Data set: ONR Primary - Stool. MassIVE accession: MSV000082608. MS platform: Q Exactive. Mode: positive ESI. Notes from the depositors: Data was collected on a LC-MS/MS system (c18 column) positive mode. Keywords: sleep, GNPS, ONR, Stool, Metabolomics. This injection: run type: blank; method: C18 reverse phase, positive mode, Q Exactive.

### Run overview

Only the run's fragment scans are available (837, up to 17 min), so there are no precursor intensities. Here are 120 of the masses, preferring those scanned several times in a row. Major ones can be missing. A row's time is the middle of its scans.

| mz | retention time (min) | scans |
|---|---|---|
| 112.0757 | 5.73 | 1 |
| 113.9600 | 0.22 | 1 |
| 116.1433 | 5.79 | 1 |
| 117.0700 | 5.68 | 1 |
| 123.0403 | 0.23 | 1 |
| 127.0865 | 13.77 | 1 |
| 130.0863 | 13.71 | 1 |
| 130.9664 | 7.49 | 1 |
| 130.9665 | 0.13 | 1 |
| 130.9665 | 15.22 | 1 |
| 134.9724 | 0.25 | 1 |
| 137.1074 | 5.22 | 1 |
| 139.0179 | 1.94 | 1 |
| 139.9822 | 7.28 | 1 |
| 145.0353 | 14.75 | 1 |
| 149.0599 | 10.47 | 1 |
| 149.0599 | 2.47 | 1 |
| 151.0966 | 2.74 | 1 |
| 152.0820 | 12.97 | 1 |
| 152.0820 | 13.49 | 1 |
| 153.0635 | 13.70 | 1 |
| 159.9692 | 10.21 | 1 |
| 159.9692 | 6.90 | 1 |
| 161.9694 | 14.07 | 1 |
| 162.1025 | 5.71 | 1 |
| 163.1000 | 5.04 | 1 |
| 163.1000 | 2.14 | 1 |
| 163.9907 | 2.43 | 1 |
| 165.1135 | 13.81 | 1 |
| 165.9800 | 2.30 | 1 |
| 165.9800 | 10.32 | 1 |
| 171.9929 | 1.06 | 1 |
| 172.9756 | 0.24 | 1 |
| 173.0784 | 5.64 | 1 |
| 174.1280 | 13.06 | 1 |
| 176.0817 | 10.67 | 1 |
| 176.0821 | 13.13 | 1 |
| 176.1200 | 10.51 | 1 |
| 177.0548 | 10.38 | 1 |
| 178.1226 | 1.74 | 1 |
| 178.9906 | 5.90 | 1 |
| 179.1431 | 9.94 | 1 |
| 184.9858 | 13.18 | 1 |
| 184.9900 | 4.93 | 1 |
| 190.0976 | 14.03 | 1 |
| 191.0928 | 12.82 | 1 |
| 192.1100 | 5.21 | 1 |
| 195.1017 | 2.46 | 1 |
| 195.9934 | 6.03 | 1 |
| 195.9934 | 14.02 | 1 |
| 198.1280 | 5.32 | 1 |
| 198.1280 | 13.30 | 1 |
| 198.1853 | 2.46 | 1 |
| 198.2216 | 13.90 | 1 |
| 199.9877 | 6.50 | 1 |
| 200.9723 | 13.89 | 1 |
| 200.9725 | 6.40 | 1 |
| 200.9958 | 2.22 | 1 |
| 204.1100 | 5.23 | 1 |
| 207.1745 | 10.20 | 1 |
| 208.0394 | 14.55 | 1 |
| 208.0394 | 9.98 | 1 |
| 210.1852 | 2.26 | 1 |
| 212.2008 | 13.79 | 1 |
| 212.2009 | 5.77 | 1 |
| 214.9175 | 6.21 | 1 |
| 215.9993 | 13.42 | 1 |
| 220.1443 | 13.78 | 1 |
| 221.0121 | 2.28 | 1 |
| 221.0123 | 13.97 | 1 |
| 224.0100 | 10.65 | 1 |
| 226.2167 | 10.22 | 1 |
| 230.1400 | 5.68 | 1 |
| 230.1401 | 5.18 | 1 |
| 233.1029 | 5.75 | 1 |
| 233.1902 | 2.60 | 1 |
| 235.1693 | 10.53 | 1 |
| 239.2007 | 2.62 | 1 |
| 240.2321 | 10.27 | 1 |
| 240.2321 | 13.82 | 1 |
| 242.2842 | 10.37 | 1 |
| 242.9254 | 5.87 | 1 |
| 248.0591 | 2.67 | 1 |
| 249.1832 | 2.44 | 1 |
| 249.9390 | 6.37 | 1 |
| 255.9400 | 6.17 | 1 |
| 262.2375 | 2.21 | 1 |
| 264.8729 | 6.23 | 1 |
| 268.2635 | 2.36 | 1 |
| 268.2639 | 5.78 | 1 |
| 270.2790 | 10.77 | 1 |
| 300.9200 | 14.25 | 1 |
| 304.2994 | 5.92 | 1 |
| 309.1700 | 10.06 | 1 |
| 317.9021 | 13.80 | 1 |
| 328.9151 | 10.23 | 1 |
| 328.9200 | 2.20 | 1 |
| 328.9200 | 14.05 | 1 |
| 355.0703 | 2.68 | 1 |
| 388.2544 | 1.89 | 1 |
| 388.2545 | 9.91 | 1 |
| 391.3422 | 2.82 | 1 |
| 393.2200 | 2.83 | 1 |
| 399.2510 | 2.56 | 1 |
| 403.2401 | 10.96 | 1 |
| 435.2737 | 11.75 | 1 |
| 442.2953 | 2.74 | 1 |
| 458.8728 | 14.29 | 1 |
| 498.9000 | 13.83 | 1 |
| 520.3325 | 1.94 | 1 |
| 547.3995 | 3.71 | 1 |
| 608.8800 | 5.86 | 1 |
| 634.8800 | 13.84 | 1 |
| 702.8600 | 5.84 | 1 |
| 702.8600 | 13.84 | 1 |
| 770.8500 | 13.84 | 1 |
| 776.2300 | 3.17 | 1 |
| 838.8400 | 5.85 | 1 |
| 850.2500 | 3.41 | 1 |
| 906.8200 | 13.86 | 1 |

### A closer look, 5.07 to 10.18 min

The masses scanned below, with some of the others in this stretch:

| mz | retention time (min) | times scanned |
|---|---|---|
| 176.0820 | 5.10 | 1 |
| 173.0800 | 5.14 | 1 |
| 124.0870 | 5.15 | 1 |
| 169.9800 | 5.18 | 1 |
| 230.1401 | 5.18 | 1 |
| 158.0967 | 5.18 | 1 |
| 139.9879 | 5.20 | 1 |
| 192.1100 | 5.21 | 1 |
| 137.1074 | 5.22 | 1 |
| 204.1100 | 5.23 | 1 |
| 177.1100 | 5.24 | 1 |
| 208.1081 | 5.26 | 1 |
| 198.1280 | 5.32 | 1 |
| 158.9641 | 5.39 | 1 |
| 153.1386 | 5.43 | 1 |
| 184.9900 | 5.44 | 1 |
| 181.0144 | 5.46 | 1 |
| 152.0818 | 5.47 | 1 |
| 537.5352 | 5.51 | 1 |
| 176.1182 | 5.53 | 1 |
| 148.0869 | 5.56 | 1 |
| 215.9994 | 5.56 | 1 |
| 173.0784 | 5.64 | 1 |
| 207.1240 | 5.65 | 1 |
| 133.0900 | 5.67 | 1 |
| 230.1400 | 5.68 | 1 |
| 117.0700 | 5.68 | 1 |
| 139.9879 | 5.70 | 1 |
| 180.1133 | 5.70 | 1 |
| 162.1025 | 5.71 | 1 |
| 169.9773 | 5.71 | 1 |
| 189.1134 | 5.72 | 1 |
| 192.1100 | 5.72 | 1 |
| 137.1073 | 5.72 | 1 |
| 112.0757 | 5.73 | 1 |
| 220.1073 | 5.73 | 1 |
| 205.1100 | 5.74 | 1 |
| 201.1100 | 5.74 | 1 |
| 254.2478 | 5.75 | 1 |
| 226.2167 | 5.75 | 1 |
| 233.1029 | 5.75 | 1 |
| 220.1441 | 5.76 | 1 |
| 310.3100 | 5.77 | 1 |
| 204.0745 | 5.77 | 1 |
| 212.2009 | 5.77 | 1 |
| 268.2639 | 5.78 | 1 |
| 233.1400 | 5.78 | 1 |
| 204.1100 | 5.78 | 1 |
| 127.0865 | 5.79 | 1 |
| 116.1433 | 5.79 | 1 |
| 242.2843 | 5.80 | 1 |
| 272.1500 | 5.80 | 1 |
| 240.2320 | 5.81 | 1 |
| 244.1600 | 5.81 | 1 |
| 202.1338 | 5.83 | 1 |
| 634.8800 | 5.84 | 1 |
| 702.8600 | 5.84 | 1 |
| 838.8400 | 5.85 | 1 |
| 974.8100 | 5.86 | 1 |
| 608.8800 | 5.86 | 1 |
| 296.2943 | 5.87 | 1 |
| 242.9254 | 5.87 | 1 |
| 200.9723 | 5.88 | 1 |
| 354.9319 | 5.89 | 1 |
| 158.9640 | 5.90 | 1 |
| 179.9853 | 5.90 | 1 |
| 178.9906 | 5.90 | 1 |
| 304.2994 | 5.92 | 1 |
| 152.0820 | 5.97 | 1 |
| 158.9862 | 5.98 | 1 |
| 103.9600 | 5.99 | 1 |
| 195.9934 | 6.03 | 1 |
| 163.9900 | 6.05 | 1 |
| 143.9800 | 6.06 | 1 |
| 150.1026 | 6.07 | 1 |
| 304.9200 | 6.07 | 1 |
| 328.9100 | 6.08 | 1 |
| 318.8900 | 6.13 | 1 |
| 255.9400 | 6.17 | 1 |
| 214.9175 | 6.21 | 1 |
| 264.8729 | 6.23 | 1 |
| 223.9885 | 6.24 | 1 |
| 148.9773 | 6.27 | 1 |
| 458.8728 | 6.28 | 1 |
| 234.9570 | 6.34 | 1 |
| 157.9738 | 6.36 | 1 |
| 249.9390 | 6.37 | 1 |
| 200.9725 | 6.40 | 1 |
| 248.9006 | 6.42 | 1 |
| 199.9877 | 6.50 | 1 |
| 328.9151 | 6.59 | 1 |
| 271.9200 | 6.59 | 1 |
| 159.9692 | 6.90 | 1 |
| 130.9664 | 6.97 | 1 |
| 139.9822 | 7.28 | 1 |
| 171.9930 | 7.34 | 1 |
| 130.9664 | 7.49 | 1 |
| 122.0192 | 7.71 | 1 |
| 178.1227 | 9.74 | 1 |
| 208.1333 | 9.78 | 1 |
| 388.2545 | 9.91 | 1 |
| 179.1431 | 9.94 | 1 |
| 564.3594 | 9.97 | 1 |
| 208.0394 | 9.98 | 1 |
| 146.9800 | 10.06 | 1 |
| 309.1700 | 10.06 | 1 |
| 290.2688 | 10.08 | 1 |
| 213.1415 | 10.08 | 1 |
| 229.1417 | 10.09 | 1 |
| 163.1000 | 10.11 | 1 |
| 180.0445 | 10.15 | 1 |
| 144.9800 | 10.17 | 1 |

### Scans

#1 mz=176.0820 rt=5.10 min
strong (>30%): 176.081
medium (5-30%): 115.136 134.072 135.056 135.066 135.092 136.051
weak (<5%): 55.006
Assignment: Composition C9H10N3O+; not identified further. A better scan would help confirm this. Confidence 0.94.
Peaks: 134.072: C7H8N3+ (loss of C2H2O); 135.056: C7H7N2O+ (loss of C2H3N); 136.051: C6H6N3O+ (loss of C3H4); 176.081: precursor

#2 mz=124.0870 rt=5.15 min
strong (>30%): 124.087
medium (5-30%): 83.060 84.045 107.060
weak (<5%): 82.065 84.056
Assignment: Composition C6H10N3+; not identified further. Confidence 1.00. Class: Diazines.
Peaks: 82.065: C5H8N+ (loss of CH2N2); 83.060: C4H7N2+ (loss of C2H3N); 84.056: C3H6N3+ (loss of C3H4); 107.060: C6H7N2+ (loss of NH3); 124.087: precursor

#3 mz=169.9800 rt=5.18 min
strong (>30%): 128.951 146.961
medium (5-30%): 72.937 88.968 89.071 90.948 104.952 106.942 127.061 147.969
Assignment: Likely inorganic or metal-containing ion. Confidence 0.80.

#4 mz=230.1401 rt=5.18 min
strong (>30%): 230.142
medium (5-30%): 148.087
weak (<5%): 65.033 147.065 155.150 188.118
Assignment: Unknown.

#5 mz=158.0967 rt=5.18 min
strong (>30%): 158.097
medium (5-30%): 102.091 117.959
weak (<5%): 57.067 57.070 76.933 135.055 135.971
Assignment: Tentative composition C11H12N+. The call may need more than this one scan.

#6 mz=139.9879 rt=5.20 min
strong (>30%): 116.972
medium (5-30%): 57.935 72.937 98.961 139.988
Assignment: Reads as nickel adduct ion (NiC4H6N2+). Confidence 0.60.

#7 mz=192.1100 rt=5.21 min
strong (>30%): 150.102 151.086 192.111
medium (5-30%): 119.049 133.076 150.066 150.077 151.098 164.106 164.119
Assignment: No confident match or formula.

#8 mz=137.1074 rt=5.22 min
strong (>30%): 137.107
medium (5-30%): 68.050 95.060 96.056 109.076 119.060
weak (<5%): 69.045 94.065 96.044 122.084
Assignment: C8H13N2+; most likely C8H12N2 as [M+H]+. No structure assigned. Confidence 0.71.
Possible structures for C8H12N2 [M+H]+ (probability): 2-ethyl-3,5-dimethylpyrazine, CCc1ncc(C)nc1C, p=0.06; 2-Isopropyl-5-methylpyrazine, Cc1cnc(C(C)C)cn1, p=0.06; 2,3,5,6-Tetramethylpyrazine, Cc1nc(C)c(C)nc1C, p=0.06; something else, p=0.82
Peaks: 68.050: C4H6N+ (loss of C4H7N); 69.045: C3H5N2+ (loss of C5H8); 94.065: C6H8N+ (loss of C2H5N); 95.060: C5H7N2+ (loss of C3H6); 109.076: C6H9N2+ (loss of C2H4); 122.084: C7H10N2+•; 137.107: precursor

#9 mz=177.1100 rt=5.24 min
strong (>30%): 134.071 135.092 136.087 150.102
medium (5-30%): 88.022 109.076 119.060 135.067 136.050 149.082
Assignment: Unassigned.

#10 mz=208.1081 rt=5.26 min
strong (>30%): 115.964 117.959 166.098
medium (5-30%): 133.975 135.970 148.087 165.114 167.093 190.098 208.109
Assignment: Composition C10H14N3O2+; not identified further. This ion alone may not settle the call. Much of the strong signal is not assigned to this ion.

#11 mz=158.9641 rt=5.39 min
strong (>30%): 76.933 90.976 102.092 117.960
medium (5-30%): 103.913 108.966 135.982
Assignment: Likely salt cluster ion. Confidence 0.80.

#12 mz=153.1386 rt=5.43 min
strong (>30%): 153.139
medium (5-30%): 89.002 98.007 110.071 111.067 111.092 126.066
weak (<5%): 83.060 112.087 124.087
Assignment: Composition C9H17N2+; not identified further. A better scan would help confirm this.

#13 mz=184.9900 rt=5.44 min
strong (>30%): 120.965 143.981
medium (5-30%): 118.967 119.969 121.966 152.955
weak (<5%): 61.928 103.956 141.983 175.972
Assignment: Likely inorganic or metal-containing ion. Confidence 0.80.

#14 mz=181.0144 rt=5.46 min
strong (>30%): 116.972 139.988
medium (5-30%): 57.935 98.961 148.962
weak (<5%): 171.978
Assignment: Likely inorganic or metal-containing ion. Confidence 0.80.

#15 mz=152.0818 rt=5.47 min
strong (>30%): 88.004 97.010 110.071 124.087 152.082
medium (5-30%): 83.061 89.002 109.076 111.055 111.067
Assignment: Composition C7H10N3O+; not identified further. Confidence 0.98.
Peaks: 83.061: C4H7N2+ (loss of C3H3NO); 109.076: C6H9N2+ (loss of HNCO); 110.071: C5H8N3+ (loss of C2H2O); 111.055: C5H7N2O+ (loss of C2H3N); 124.087: C6H10N3+ (loss of CO); 152.082: precursor

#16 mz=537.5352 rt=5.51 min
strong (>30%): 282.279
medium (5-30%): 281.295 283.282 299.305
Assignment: [M+H]+ of C34H68N2O2; a weak lead is N-[2-(hexadecanoylamino)ethyl]hexadecanamide, CCCCCCCCCCCCCCCC(=O)NCCNC(=O)CCCCCCCCCCCCCCC or something close to it. Confidence 0.51.
Possible structures for C34H68N2O2 [M+H]+ (probability): N-[2-(hexadecanoylamino)ethyl]hexadecanamide, CCCCCCCCCCCCCCCC(=O)NCCNC(=O)CCCCCCCCCCCCCCC, p=0.46; something else, p=0.54
Peaks: 281.295: C18H37N2+; 282.279: C18H36NO+; 299.305: C18H39N2O+

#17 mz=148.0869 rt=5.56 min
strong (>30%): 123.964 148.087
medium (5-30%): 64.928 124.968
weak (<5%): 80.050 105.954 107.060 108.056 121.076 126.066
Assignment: C8H10N3+; most likely C8H9N3 as [M+H]+. No structure assigned.

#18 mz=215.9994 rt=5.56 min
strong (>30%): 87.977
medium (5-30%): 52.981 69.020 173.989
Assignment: Likely inorganic or metal-containing ion. Confidence 0.65.

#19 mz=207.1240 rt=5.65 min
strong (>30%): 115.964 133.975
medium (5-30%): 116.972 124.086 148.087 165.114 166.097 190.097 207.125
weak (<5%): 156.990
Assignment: Composition C10H15N4O+; not identified further. A better scan would help confirm this. Much of the strong signal is not assigned to this ion.

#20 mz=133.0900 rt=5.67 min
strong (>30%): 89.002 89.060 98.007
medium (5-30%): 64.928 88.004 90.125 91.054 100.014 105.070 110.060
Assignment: No confident match or formula.

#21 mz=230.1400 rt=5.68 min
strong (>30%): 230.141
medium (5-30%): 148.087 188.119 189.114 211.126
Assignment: Tentative composition C12H16N5+. Confidence 0.57.
Peaks: 148.087: C8H10N3+ (loss of C4H6N2); 188.119: C11H14N3+ (loss of CH2N2); 189.114: C10H13N4+ (loss of C2H3N); 230.141: precursor

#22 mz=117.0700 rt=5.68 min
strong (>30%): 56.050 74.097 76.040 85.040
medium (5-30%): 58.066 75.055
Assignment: No confident match or formula.

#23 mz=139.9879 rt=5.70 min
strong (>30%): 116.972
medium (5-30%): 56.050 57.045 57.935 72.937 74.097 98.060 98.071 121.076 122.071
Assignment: Reads as nickel adduct ion (NiC4H6N2+). Confidence 0.60.

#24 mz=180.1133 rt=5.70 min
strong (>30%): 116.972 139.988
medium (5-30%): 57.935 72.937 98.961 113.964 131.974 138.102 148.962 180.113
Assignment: Tentative composition C9H14N3O+. A better scan would help confirm this. Much of the strong signal is not assigned to this ion.

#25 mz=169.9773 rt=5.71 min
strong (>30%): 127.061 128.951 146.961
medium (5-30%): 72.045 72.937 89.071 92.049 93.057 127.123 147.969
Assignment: Likely inorganic or metal-containing ion. Confidence 0.80.

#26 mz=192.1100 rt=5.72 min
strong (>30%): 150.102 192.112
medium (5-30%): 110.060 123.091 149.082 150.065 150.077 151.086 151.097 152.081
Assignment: Not annotated.

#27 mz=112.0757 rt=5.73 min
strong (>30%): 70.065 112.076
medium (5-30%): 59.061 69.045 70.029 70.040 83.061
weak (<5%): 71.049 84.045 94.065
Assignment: C6H10NO+; most likely C6H9NO as [M+H]+. No structure assigned. Confidence 0.78.
Peaks: 70.029: C3H4NO+ (loss of C3H6); 70.065: C4H8N+ (loss of C2H2O); 71.049: C4H7O+ (loss of C2H3N); 84.045: C4H6NO+ (loss of C2H4); 94.065: C6H8N+ (loss of H2O); 112.076: precursor

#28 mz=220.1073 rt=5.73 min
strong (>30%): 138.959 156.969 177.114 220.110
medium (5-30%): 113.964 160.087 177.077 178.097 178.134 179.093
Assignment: Precursor loses C2H2O to 178.097, C2H4O2 to 160.087.

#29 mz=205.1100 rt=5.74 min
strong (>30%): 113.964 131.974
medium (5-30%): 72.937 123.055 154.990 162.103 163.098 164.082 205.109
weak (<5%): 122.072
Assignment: No annotation.

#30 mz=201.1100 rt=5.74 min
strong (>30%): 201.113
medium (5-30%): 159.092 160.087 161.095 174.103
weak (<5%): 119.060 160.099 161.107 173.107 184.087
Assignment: No annotation.

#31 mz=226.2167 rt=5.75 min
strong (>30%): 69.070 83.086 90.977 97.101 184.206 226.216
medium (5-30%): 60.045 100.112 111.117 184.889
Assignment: Tentative composition C14H28NO+. Confidence 0.57.
Peaks: 60.045: C2H6NO+ (loss of C12H22); 69.070: C5H9+ (loss of C9H19NO); 83.086: C6H11+ (loss of C8H17NO); 97.101: C7H13+ (loss of C7H15NO); 100.112: C6H14N+ (loss of C8H14O); 111.117: C8H15+ (loss of C6H13NO); 184.206: C12H26N+ (loss of C2H2O); 226.216: precursor

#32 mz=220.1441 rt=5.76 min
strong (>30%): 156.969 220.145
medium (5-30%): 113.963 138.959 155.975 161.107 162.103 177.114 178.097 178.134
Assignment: Tentative composition C12H18N3O+. This ion alone may not settle the call.

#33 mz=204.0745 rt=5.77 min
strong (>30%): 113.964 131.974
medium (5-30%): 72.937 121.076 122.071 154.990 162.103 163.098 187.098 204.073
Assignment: Not annotated.

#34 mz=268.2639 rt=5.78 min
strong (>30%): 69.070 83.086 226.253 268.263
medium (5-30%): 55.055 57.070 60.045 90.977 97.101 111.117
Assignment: Tentative composition C17H34NO+. Confidence 0.88.
Peaks: 55.055: C4H7+; 57.070: C4H9+; 60.045: C2H6NO+; 69.070: C5H9+ (loss of C12H25NO); 83.086: C6H11+ (loss of C11H23NO); 97.101: C7H13+ (loss of C10H21NO); 111.117: C8H15+ (loss of C9H19NO); 226.253: C15H32N+ (loss of C2H2O); 268.263: precursor

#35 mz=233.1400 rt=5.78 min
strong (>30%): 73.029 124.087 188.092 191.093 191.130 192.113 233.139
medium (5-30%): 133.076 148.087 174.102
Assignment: Tentative composition C12H17N4O+. A better scan would help confirm this. Confidence 0.74.
Peaks: 124.087: C6H10N3+ (loss of C6H7NO); 133.076: C8H9N2+ (loss of C4H8N2O); 148.087: C8H10N3+ (loss of C4H7NO); 174.102: C10H12N3+ (loss of C2H5NO); 191.093: C9H11N4O+ (loss of C3H6); 192.113: C10H14N3O+ (loss of C2H3N); 233.139: precursor

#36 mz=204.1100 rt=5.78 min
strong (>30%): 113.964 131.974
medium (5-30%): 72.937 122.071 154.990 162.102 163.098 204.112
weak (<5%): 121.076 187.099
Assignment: Not annotated.

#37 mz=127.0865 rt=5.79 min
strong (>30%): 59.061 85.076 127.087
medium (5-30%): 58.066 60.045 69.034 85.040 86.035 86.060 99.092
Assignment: C6H11N2O+; most likely C6H10N2O as [M+H]+. No structure assigned. Confidence 0.87.
Possible structures for C6H10N2O [M+H]+ (probability): CC=CC(=O)NC(C)=N (in silico), p=0.08; 2,6-dimethyl-4,5-dihydropyrimidin-4-ol, CC1=NC(C)=NC(O)C1, p=0.06; 2-methyl-1,4,5,6-tetrahydro-1,3-diazepin-7-one, CC1=NCCCC(=O)N1, p=0.05; N-(methyliminomethyl)but-2-enamide, CC=CC(=O)NC=NC, p=0.05; something else, p=0.76
Peaks: 58.066: C3H8N+ (loss of C3H3NO); 59.061: C2H7N2+ (loss of C4H4O); 60.045: C2H6NO+ (loss of C4H5N); 69.034: C4H5O+ (loss of C2H6N2); 85.040: C3H5N2O+ (loss of C3H6); 85.076: C4H9N2+ (loss of C2H2O); 86.060: C4H8NO+ (loss of C2H3N); 99.092: C5H11N2+ (loss of CO); 127.087: precursor

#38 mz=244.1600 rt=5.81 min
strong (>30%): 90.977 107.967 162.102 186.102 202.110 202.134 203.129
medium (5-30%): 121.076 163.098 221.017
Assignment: Not annotated.

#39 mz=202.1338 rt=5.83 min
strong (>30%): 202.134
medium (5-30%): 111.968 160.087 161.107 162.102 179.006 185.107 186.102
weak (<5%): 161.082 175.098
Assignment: Tentative composition C12H16N3+. Confidence 0.83.
Peaks: 160.087: C9H10N3+ (loss of C3H6); 161.107: C10H13N2+ (loss of C2H3N); 162.102: C9H12N3+ (loss of C3H4); 185.107: C12H13N2+ (loss of NH3); 186.102: C11H12N3+ (loss of CH4); 202.134: precursor

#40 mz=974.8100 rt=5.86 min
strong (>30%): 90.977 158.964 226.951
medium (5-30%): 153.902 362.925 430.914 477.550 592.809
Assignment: Likely salt cluster ion. Confidence 0.88.

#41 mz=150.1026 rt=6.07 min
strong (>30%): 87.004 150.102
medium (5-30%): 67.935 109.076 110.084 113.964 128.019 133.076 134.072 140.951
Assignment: Tentative composition C8H12N3+. This ion alone may not settle the call.

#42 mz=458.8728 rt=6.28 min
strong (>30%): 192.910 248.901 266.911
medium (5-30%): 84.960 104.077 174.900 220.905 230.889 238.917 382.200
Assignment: Likely inorganic or metal-containing ion. Confidence 0.80.

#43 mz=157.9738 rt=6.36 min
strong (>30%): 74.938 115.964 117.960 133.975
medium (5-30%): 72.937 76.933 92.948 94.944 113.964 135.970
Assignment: Likely inorganic or metal-containing ion. Confidence 0.80.

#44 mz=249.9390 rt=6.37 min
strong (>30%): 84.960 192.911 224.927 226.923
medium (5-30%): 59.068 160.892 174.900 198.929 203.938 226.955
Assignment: Likely inorganic or metal-containing ion. Confidence 0.80.

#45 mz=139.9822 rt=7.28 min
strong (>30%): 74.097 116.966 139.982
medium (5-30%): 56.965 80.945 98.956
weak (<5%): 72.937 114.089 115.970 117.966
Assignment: Likely inorganic or metal-containing ion. Confidence 0.80.

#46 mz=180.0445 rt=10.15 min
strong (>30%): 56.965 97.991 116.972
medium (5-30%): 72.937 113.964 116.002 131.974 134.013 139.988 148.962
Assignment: Reads as calcium adduct ion (CaC6H10N3O+). Confidence 0.94.

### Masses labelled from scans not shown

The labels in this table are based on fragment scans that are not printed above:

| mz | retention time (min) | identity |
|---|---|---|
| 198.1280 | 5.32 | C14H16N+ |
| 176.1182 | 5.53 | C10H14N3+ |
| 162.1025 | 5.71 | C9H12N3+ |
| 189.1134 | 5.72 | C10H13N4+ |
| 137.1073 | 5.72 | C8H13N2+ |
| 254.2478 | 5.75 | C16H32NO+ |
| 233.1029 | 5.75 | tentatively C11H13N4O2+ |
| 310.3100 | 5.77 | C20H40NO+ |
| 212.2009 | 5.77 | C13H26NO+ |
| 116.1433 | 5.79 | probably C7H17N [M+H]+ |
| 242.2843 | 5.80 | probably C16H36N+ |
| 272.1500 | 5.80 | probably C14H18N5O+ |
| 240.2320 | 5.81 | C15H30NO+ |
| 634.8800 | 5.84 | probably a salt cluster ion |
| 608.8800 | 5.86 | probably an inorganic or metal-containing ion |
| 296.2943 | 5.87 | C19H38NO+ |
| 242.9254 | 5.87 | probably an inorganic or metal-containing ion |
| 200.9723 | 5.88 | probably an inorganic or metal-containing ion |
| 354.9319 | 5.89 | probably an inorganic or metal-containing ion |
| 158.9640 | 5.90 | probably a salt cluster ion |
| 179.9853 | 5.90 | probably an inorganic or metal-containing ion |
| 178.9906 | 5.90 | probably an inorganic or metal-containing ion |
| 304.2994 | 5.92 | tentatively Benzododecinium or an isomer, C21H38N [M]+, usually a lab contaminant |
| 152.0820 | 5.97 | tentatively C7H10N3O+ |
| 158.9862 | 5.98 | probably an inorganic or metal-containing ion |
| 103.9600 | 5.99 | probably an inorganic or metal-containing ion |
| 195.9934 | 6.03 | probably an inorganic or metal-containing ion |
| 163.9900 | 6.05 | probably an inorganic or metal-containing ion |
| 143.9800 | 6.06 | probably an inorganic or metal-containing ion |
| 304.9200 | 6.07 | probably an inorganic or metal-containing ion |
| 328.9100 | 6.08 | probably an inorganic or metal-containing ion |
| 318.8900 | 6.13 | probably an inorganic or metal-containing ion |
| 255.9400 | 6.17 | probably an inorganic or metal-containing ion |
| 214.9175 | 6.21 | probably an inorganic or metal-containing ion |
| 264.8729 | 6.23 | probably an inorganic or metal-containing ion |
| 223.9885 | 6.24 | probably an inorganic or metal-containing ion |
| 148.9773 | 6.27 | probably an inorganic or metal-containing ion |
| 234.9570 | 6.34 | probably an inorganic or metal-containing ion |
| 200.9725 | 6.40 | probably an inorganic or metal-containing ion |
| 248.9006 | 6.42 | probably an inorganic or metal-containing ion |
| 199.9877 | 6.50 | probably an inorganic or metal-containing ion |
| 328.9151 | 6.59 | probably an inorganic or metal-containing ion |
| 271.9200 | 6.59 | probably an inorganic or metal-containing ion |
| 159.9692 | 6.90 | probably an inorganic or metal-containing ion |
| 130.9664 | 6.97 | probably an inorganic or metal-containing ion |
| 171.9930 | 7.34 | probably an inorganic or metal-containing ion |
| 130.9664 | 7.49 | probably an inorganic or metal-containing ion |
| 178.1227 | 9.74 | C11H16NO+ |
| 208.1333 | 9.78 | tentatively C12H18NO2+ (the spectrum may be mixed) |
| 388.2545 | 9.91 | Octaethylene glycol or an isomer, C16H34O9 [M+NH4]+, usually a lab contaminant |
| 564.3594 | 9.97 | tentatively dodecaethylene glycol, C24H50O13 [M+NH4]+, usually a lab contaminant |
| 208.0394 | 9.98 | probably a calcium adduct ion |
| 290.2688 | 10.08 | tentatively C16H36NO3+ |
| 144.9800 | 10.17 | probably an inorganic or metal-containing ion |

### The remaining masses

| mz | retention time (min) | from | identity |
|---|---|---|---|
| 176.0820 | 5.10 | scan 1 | probably C9H10N3O+ |
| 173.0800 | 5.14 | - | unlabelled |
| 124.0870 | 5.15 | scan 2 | C6H10N3+ |
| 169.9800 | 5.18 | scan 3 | probably an inorganic or metal-containing ion |
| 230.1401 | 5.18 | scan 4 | unlabelled |
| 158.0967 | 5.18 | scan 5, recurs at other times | tentatively C11H12N+ (perhaps background, or a peak's tail) |
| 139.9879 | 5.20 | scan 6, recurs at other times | probably a nickel adduct ion (perhaps background, or a peak's tail) |
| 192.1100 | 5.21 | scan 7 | unlabelled |
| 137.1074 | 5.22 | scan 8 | probably C8H12N2 [M+H]+ |
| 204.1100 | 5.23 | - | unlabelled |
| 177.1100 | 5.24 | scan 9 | unlabelled |
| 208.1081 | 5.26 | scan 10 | probably C10H14N3O2+ (the spectrum may be mixed) |
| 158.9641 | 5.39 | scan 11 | probably a salt cluster ion |
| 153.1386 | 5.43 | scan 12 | probably C9H17N2+ |
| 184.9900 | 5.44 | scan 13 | probably an inorganic or metal-containing ion |
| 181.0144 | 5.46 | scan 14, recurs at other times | probably an inorganic or metal-containing ion (perhaps background, or a peak's tail) |
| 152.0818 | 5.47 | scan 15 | C7H10N3O+ |
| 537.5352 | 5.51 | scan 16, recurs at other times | tentatively N-[2-(hexadecanoylamino)ethyl]hexadecanamide or an isomer, C34H68N2O2 [M+H]+, usually a lab contaminant (perhaps background, or a peak's tail) |
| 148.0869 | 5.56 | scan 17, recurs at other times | probably C8H9N3 [M+H]+ (perhaps background, or a peak's tail) |
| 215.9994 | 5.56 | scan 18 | probably an inorganic or metal-containing ion |
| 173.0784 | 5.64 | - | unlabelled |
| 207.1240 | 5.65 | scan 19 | probably C10H15N4O+ (the spectrum may be mixed) |
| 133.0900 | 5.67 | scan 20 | unlabelled |
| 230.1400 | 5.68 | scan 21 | tentatively C12H16N5+ |
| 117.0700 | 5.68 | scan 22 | unlabelled |
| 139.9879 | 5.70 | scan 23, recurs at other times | probably a nickel adduct ion (perhaps background, or a peak's tail) |
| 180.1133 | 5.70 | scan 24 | tentatively C9H14N3O+ (the spectrum may be mixed) |
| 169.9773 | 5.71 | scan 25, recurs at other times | probably an inorganic or metal-containing ion (perhaps background, or a peak's tail) |
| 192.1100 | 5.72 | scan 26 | unlabelled |
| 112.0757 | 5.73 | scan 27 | probably C6H9NO [M+H]+ |
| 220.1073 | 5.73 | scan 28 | unlabelled |
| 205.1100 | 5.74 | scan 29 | unlabelled |
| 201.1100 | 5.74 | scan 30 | unlabelled |
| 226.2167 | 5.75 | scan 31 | tentatively C14H28NO+ |
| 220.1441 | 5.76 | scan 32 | tentatively C12H18N3O+ |
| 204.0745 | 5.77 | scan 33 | unlabelled |
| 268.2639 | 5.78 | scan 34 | tentatively C17H34NO+ |
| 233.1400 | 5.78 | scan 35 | tentatively C12H17N4O+ |
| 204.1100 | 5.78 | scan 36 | unlabelled |
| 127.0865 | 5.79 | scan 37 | probably C6H10N2O [M+H]+ |
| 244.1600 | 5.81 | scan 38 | unlabelled |
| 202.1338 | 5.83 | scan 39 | tentatively C12H16N3+ |
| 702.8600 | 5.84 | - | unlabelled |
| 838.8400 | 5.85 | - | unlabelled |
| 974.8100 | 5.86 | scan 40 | probably a salt cluster ion |
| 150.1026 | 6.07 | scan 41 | tentatively C8H12N3+ |
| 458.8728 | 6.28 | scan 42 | probably an inorganic or metal-containing ion |
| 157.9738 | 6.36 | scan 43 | probably an inorganic or metal-containing ion |
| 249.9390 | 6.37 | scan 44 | probably an inorganic or metal-containing ion |
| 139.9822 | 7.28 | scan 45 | probably an inorganic or metal-containing ion |
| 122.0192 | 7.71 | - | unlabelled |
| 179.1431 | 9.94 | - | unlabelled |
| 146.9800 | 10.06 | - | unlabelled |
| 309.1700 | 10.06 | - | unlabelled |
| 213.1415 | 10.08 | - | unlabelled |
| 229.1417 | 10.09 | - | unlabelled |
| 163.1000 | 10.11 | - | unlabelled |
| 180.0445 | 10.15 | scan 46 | probably a calcium adduct ion |